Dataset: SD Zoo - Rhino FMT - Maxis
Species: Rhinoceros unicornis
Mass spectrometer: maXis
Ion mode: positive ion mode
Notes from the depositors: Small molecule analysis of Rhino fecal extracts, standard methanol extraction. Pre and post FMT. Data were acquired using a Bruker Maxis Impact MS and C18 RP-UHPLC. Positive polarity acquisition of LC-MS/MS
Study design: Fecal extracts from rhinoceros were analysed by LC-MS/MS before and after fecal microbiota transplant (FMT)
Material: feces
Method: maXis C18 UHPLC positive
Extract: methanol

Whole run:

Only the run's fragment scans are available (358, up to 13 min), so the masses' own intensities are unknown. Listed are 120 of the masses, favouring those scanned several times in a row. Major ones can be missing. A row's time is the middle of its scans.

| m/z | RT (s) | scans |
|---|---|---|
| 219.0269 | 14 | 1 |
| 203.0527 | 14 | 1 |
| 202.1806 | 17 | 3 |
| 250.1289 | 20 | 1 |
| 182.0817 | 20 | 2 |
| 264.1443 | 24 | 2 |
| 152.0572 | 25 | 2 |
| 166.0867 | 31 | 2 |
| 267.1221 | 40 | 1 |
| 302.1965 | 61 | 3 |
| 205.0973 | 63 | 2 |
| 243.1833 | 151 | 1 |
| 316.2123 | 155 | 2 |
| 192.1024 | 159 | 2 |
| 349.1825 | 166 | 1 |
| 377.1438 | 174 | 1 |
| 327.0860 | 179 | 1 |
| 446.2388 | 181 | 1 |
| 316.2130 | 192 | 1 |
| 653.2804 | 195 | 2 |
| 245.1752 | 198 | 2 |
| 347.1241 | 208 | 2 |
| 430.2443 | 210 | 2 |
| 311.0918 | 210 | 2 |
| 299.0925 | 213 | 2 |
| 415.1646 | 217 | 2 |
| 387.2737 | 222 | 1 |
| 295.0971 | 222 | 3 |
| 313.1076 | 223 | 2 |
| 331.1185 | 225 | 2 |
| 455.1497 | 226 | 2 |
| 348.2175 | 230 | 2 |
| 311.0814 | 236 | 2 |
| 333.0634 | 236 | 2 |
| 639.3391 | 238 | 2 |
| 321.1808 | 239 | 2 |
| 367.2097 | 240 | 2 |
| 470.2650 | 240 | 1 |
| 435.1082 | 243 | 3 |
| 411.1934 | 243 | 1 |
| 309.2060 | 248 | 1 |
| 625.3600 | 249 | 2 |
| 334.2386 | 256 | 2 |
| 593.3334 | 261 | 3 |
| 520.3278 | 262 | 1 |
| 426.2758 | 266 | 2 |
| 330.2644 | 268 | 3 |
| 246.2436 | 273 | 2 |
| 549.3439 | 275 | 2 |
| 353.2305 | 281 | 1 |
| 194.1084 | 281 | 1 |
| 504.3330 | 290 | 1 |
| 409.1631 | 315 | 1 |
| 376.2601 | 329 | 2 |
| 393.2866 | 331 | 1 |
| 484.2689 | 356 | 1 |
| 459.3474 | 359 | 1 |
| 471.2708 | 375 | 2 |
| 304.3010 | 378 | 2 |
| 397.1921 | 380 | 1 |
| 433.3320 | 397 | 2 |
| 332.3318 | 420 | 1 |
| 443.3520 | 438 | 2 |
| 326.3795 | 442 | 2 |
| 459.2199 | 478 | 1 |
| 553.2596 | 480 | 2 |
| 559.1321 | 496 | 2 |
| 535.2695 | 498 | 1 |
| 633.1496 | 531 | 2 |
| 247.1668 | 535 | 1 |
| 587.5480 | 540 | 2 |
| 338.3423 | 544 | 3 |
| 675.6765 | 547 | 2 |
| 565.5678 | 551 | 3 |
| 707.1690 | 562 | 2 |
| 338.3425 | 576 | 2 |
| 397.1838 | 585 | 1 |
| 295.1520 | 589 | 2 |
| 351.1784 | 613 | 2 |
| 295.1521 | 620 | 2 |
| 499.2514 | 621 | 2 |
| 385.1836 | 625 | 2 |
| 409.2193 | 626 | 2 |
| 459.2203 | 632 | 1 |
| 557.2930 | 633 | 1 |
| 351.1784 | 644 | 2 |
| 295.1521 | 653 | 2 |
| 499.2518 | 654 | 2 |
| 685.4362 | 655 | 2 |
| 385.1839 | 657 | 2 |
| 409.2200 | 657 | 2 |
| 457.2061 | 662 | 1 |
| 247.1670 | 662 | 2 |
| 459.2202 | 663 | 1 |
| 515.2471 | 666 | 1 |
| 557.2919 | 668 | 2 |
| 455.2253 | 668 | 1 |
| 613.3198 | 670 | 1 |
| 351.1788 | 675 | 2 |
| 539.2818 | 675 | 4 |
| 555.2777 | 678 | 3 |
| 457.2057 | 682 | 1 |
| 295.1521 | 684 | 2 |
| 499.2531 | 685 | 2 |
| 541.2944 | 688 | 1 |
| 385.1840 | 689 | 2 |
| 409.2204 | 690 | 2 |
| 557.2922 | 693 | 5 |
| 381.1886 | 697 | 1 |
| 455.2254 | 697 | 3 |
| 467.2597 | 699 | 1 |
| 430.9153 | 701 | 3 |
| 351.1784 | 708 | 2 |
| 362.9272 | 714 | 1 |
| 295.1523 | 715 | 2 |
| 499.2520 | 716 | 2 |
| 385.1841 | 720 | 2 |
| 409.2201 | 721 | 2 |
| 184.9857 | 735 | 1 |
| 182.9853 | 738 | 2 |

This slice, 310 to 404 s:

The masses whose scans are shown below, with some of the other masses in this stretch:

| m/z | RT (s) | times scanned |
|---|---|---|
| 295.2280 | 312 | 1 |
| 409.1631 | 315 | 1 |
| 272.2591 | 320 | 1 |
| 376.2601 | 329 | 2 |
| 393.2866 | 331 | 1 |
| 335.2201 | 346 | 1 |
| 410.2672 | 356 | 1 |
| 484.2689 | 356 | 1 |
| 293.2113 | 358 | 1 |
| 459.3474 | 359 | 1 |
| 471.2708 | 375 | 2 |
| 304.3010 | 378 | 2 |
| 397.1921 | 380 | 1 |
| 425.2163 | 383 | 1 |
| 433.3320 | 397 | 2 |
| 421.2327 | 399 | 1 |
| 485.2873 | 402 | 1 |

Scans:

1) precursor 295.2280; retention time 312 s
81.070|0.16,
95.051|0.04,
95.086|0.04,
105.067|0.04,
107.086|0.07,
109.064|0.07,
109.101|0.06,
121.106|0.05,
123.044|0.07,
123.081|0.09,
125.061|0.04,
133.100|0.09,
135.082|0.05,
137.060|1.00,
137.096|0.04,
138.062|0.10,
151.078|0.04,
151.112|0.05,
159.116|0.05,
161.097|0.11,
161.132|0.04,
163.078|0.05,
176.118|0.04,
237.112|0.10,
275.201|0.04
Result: Likely formula C18H30O3 ([M+H]+, ion C18H31O3+).
Peak formulas, by exact mass:
  161.132: C12H17+
  161.097: C11H13O+
  159.116: C12H15+
  151.112: C10H15O+
  125.061: C7H9O2+
  123.081: C8H11O+
  109.101: C8H13+
  109.064: C7H9O+
  107.086: C8H11+
  95.086: C7H11+
  81.070: C6H9+

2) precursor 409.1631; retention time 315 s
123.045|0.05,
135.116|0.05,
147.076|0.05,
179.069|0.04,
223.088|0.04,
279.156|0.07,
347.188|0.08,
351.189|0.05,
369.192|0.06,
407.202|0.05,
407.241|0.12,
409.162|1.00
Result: Best ion formula, uncertain: C22H26NaO6+. This scan alone may not settle the call.

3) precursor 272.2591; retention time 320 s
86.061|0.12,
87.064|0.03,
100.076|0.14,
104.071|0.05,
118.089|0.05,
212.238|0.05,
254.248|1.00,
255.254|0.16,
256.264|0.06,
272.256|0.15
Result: Likely formula C16H33NO2 ([M+H]+, ion C16H34NO2+).
Possible structures for C16H33NO2 [M+H]+ (probability):
  CCCCCCCCCCCCN1CCOC(O)C1 (in silico) (11%)
  none of these (89%)
Peak formulas, by exact mass:
  272.256: C16H34NO2+ (precursor)
  254.248: C16H32NO+ (loss of H2O)
  212.238: C14H30N+ (loss of C2H4O2)
  104.071: C4H10NO2+
  100.076: C5H10NO+
  86.061: C4H8NO+

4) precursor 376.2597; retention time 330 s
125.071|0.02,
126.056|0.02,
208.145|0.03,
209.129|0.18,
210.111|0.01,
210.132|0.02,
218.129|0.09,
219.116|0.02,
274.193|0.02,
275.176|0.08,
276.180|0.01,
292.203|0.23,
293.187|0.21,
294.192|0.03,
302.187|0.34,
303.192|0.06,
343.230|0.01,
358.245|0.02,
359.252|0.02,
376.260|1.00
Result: Likely CC(C)(C)C(=O)Nc1cc(NC(=O)C(C)(C)C)cc(NC(=O)C(C)(C)C)c1 (C21H33N3O3, [M+H]+).
Possible structures for C21H33N3O3 [M+H]+ (probability):
  CC(C)(C)C(=O)Nc1cc(NC(=O)C(C)(C)C)cc(NC(=O)C(C)(C)C)c1 (71%)
  none of these (29%)
Peak formulas, by exact mass:
  376.260: C21H34N3O3+ (precursor)
  302.187: C17H24N3O2+ (loss of C4H10O)
  293.187: C16H25N2O3+ (loss of C5H9N)
  292.203: C16H26N3O2+ (*Nc1cc(NC(=O)C(C)(C)C)cc(NC(=O)C(C)(C)C)c1)
  275.176: C16H23N2O2+ (*c1cc(NC(=O)C(C)(C)C)cc(NC(=O)C(C)(C)C)c1)
  274.193: C16H24N3O+
  218.129: C12H16N3O+
  209.129: C11H17N2O2+
  208.145: C11H18N3O+
  126.056: C6H8NO2+
  125.071: C6H9N2O+

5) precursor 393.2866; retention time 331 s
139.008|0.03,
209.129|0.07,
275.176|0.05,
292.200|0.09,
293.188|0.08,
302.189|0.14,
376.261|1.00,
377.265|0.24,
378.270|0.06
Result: Comes out with scan 4, and the two masses fit one molecule, C21H33N3O3, as [M+H]+ there and [M+NH4]+ here. Tentatively CC(C)(C)C(=O)Nc1cc(NC(=O)C(C)(C)C)cc(NC(=O)C(C)(C)C)c1 (C21H33N3O3, [M+NH4]+). Class: Benzene and substituted derivatives.
Possible structures for C21H33N3O3 [M+NH4]+ (probability):
  CC(C)(C)C(=O)Nc1cc(NC(=O)C(C)(C)C)cc(NC(=O)C(C)(C)C)c1 (67%)
  N-[3,5-bis(2-methylbutanoylamino)phenyl]-2-methylbutanamide, CCC(C)C(=O)Nc1cc(NC(=O)C(C)CC)cc(NC(=O)C(C)CC)c1 (5%)
  none of these (28%)
Peak formulas, by exact mass:
  376.261: C21H34N3O3+ (loss of NH3)
  293.188: C16H25N2O3+
  275.176: C16H23N2O2+
  209.129: C11H17N2O2+

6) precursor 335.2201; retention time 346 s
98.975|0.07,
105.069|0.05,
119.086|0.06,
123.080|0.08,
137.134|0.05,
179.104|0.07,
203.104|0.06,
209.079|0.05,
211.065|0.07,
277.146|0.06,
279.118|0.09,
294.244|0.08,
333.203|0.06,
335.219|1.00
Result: Best ion formula, uncertain: C18H32NaO4+.

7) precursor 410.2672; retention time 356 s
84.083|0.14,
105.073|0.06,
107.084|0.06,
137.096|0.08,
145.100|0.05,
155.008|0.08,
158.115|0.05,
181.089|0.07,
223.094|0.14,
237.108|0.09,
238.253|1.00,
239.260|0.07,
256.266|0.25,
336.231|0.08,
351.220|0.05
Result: Likely the lipid LPE O-14:1 (C19H40NO6P, [M+H]+).
Peak formulas, by exact mass:
  336.231: C16H35NO4P+ (loss of C3H6O2)
  256.266: C16H34NO+
  238.253: C16H32N+
  137.096: C9H13O+

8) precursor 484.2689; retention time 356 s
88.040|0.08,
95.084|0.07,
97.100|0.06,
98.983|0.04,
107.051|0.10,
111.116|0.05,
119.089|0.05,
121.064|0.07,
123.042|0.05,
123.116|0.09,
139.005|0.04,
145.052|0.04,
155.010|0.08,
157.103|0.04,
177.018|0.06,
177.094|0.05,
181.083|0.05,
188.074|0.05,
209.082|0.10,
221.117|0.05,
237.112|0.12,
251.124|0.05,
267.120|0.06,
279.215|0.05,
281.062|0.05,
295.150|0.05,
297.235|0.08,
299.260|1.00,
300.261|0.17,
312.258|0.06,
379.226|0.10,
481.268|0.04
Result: The ion is C21H43NO9P+.
Peak formulas, by exact mass:
  379.226: C18H36O6P+
  299.260: C18H35O3+
  221.117: C13H17O3+
  209.082: C11H13O4+
  155.010: C3H8O5P+
  123.116: C9H15+
  121.064: C8H9O+
  111.116: C8H15+
  107.051: C7H7O+
  98.983: H4O4P+
  97.100: C7H13+
  88.040: C3H6NO2+

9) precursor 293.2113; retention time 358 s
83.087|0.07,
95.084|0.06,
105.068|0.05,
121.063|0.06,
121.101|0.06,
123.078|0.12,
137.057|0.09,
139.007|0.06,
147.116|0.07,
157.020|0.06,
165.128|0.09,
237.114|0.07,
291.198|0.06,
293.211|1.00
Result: Best ion formula, uncertain: C18H29O3+. The call may need more than this one scan.

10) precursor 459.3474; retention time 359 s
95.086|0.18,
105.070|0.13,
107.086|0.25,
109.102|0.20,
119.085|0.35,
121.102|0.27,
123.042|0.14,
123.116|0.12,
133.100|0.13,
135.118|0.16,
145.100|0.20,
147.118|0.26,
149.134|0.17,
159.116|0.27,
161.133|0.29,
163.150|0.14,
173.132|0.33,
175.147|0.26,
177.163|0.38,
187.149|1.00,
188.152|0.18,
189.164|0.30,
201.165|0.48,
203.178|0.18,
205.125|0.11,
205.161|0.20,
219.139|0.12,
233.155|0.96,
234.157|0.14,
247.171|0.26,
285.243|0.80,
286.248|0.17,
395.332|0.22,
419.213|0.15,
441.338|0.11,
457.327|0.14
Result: Likely formula C29H46O4 ([M+H]+, ion C29H47O4+). Class: Prenol lipids.
Peak formulas, by exact mass:
  441.338: C29H45O3+ (loss of H2O)
  395.332: C28H43O+ (loss of CH2O2 + H2O)
  285.243: C17H33O3+
  247.171: C16H23O2+
  233.155: C15H21O2+
  219.139: C14H19O2+
  205.161: C14H21O+
  203.178: C15H23+
  201.165: C15H21+
  189.164: C14H21+
  187.149: C14H19+
  177.163: C13H21+
  175.147: C13H19+
  173.132: C13H17+
  163.150: C12H19+
  161.133: C12H17+
  159.116: C12H15+
  149.134: C11H17+
  147.118: C11H15+
  145.100: C11H13+
  135.118: C10H15+
  133.100: C10H13+
  123.116: C9H15+
  121.102: C9H13+
  119.085: C9H11+
  109.102: C8H13+
  107.086: C8H11+
  105.070: C8H9+
  95.086: C7H11+

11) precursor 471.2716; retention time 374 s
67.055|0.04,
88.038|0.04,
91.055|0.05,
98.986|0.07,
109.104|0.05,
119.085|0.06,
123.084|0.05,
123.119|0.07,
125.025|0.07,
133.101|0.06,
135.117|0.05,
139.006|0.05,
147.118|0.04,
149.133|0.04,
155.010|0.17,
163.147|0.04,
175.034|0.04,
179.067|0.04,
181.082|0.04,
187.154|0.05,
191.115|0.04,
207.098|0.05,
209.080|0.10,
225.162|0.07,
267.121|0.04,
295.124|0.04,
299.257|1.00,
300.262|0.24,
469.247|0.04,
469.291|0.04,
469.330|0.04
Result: Likely the lipid LPG 15:0 (C21H43O9P, [M+H]+).
Peak formulas, by exact mass:
  299.257: C18H35O3+
  225.162: C10H26O3P+
  209.080: C11H13O4+
  155.010: C3H8O5P+
  149.133: C11H17+
  147.118: C11H15+
  135.117: C10H15+
  133.101: C10H13+
  125.025: C6H5O3+
  119.085: C9H11+
  91.055: C7H7+
  67.055: C5H7+

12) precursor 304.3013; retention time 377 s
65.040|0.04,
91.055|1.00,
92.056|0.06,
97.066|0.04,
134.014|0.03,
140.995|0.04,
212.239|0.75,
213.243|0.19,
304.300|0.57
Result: Benzododecinium, CCCCCCCCCCCC[N+](C)(C)Cc1ccccc1 or a close isomer (C21H38N, [M]+). Class: Benzene and substituted derivatives.
Peak formulas, by exact mass:
  304.300: C21H38N+ (precursor)
  212.239: C14H30N+ (loss of C7H8)
  91.055: C7H7+

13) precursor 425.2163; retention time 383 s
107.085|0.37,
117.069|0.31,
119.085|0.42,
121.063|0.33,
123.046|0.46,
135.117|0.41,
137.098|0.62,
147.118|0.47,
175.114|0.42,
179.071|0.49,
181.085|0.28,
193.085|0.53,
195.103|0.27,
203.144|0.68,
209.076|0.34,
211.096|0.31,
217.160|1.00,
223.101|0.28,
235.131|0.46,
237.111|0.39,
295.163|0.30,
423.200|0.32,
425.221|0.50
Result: Best ion formula, uncertain: C20H34NaO8+. This scan alone may not settle the call.
Peak formulas, by exact mass:
  425.221: C20H34NaO8+ (precursor)
  235.131: C12H20NaO3+
  217.160: C15H21O+
  203.144: C14H19O+
  195.103: C11H15O3+
  179.071: C10H11O3+
  175.114: C12H15O+
  147.118: C11H15+
  137.098: C9H13O+
  135.117: C10H15+
  121.063: C6H10NaO+
  119.085: C9H11+
  117.069: C9H9+
  107.085: C8H11+

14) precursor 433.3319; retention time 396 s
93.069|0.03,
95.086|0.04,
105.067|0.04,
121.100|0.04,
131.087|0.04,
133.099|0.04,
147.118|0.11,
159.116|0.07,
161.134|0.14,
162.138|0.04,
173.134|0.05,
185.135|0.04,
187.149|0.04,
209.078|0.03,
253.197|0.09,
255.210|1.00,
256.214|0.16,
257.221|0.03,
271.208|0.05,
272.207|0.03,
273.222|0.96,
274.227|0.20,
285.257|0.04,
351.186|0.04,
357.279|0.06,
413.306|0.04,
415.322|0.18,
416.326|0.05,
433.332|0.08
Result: The ion is C27H45O4+.
Peak formulas, by exact mass:
  433.332: C27H45O4+ (precursor)
  415.322: C27H43O3+ (loss of H2O)
  357.279: C24H37O2+ (loss of C3H8O2)
  273.222: C19H29O+
  271.208: C19H27O+
  255.210: C19H27+
  187.149: C14H19+
  173.134: C13H17+
  161.134: C12H17+
  159.116: C12H15+
  147.118: C11H15+
  95.086: C7H11+

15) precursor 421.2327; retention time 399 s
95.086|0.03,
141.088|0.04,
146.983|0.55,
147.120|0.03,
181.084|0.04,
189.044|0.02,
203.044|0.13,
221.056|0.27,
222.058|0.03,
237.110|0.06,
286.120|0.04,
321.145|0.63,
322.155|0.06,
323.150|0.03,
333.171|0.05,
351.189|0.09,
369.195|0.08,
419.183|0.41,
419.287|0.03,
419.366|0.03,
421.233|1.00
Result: Likely formula C18H39O7P ([M+Na]+, ion C18H39NaO7P+). Class: Organic phosphoric acids and derivatives.
Possible structures for C18H39O7P [M+Na]+ (probability):
  Tri(butoxyethyl)phosphate, CCCCOCCOP(=O)(OCCOCCCC)OCCOCCCC (16%)
  none of these (84%)
Peak formulas, by exact mass:
  421.233: C18H39NaO7P+ (precursor)
  321.145: C12H27NaO6P+
  221.056: C6H15NaO5P+
  203.044: C6H13NaO4P+
  146.983: C2H5NaO4P+
  141.088: C6H14NaO2+
  95.086: C7H11+

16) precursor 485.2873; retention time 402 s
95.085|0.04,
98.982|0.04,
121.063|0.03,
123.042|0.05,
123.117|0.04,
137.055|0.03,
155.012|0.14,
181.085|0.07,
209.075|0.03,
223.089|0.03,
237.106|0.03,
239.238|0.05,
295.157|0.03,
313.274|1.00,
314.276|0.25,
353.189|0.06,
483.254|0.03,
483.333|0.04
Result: Tentatively the lipid LPG 16:0 (C22H45O9P, [M+H]+).
Peak formulas, by exact mass:
  353.189: C19H30O4P+
  313.274: C19H37O3+
  239.238: C16H31O+
  155.012: C3H8O5P+
  123.117: C9H15+
  95.085: C7H11+

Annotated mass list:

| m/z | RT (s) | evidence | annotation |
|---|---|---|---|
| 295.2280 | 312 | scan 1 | probably C18H30O3 [M+H]+ |
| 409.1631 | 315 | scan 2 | tentatively C22H26NaO6+ |
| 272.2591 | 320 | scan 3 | probably C16H33NO2 [M+H]+ |
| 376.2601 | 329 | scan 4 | likely CC(C)(C)C(=O)Nc1cc(NC(=O)C(C)(C)C)cc(NC(=O)C(C)(C)C)c1, C21H33N3O3 [M+H]+, usually a lab contaminant |
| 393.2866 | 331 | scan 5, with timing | probably [M+NH4]+ of the molecule that gives 376.2601 (C21H33N3O3), usually a lab contaminant |
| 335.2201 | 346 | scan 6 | tentatively C18H32NaO4+ |
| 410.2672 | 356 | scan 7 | likely LPE O-14:1, C19H40NO6P [M+H]+ |
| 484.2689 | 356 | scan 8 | C21H43NO9P+ |
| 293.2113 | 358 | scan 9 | tentatively C18H29O3+ |
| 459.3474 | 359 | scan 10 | probably C29H46O4 [M+H]+ |
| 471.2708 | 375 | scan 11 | likely LPG 15:0, C21H43O9P [M+H]+ |
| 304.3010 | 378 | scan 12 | Benzododecinium or an isomer, C21H38N [M]+, usually a lab contaminant |
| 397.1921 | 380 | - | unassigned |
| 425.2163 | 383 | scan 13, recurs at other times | tentatively C20H34NaO8+ (perhaps background, or a peak's tail) |
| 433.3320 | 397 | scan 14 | C27H45O4+ |
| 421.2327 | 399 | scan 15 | probably C18H39O7P [M+Na]+ |
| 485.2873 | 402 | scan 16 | tentatively LPG 16:0, C22H45O9P [M+H]+ |

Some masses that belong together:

- At 329 s, 2 masses probably come from one molecule, likely CC(C)(C)C(=O)Nc1cc(NC(=O)C(C)(C)C)cc(NC(=O)C(C)(C)C)c1 (C21H33N3O3), usually a lab contaminant: 376.2601 [M+H]+ and 393.2866 [M+NH4]+.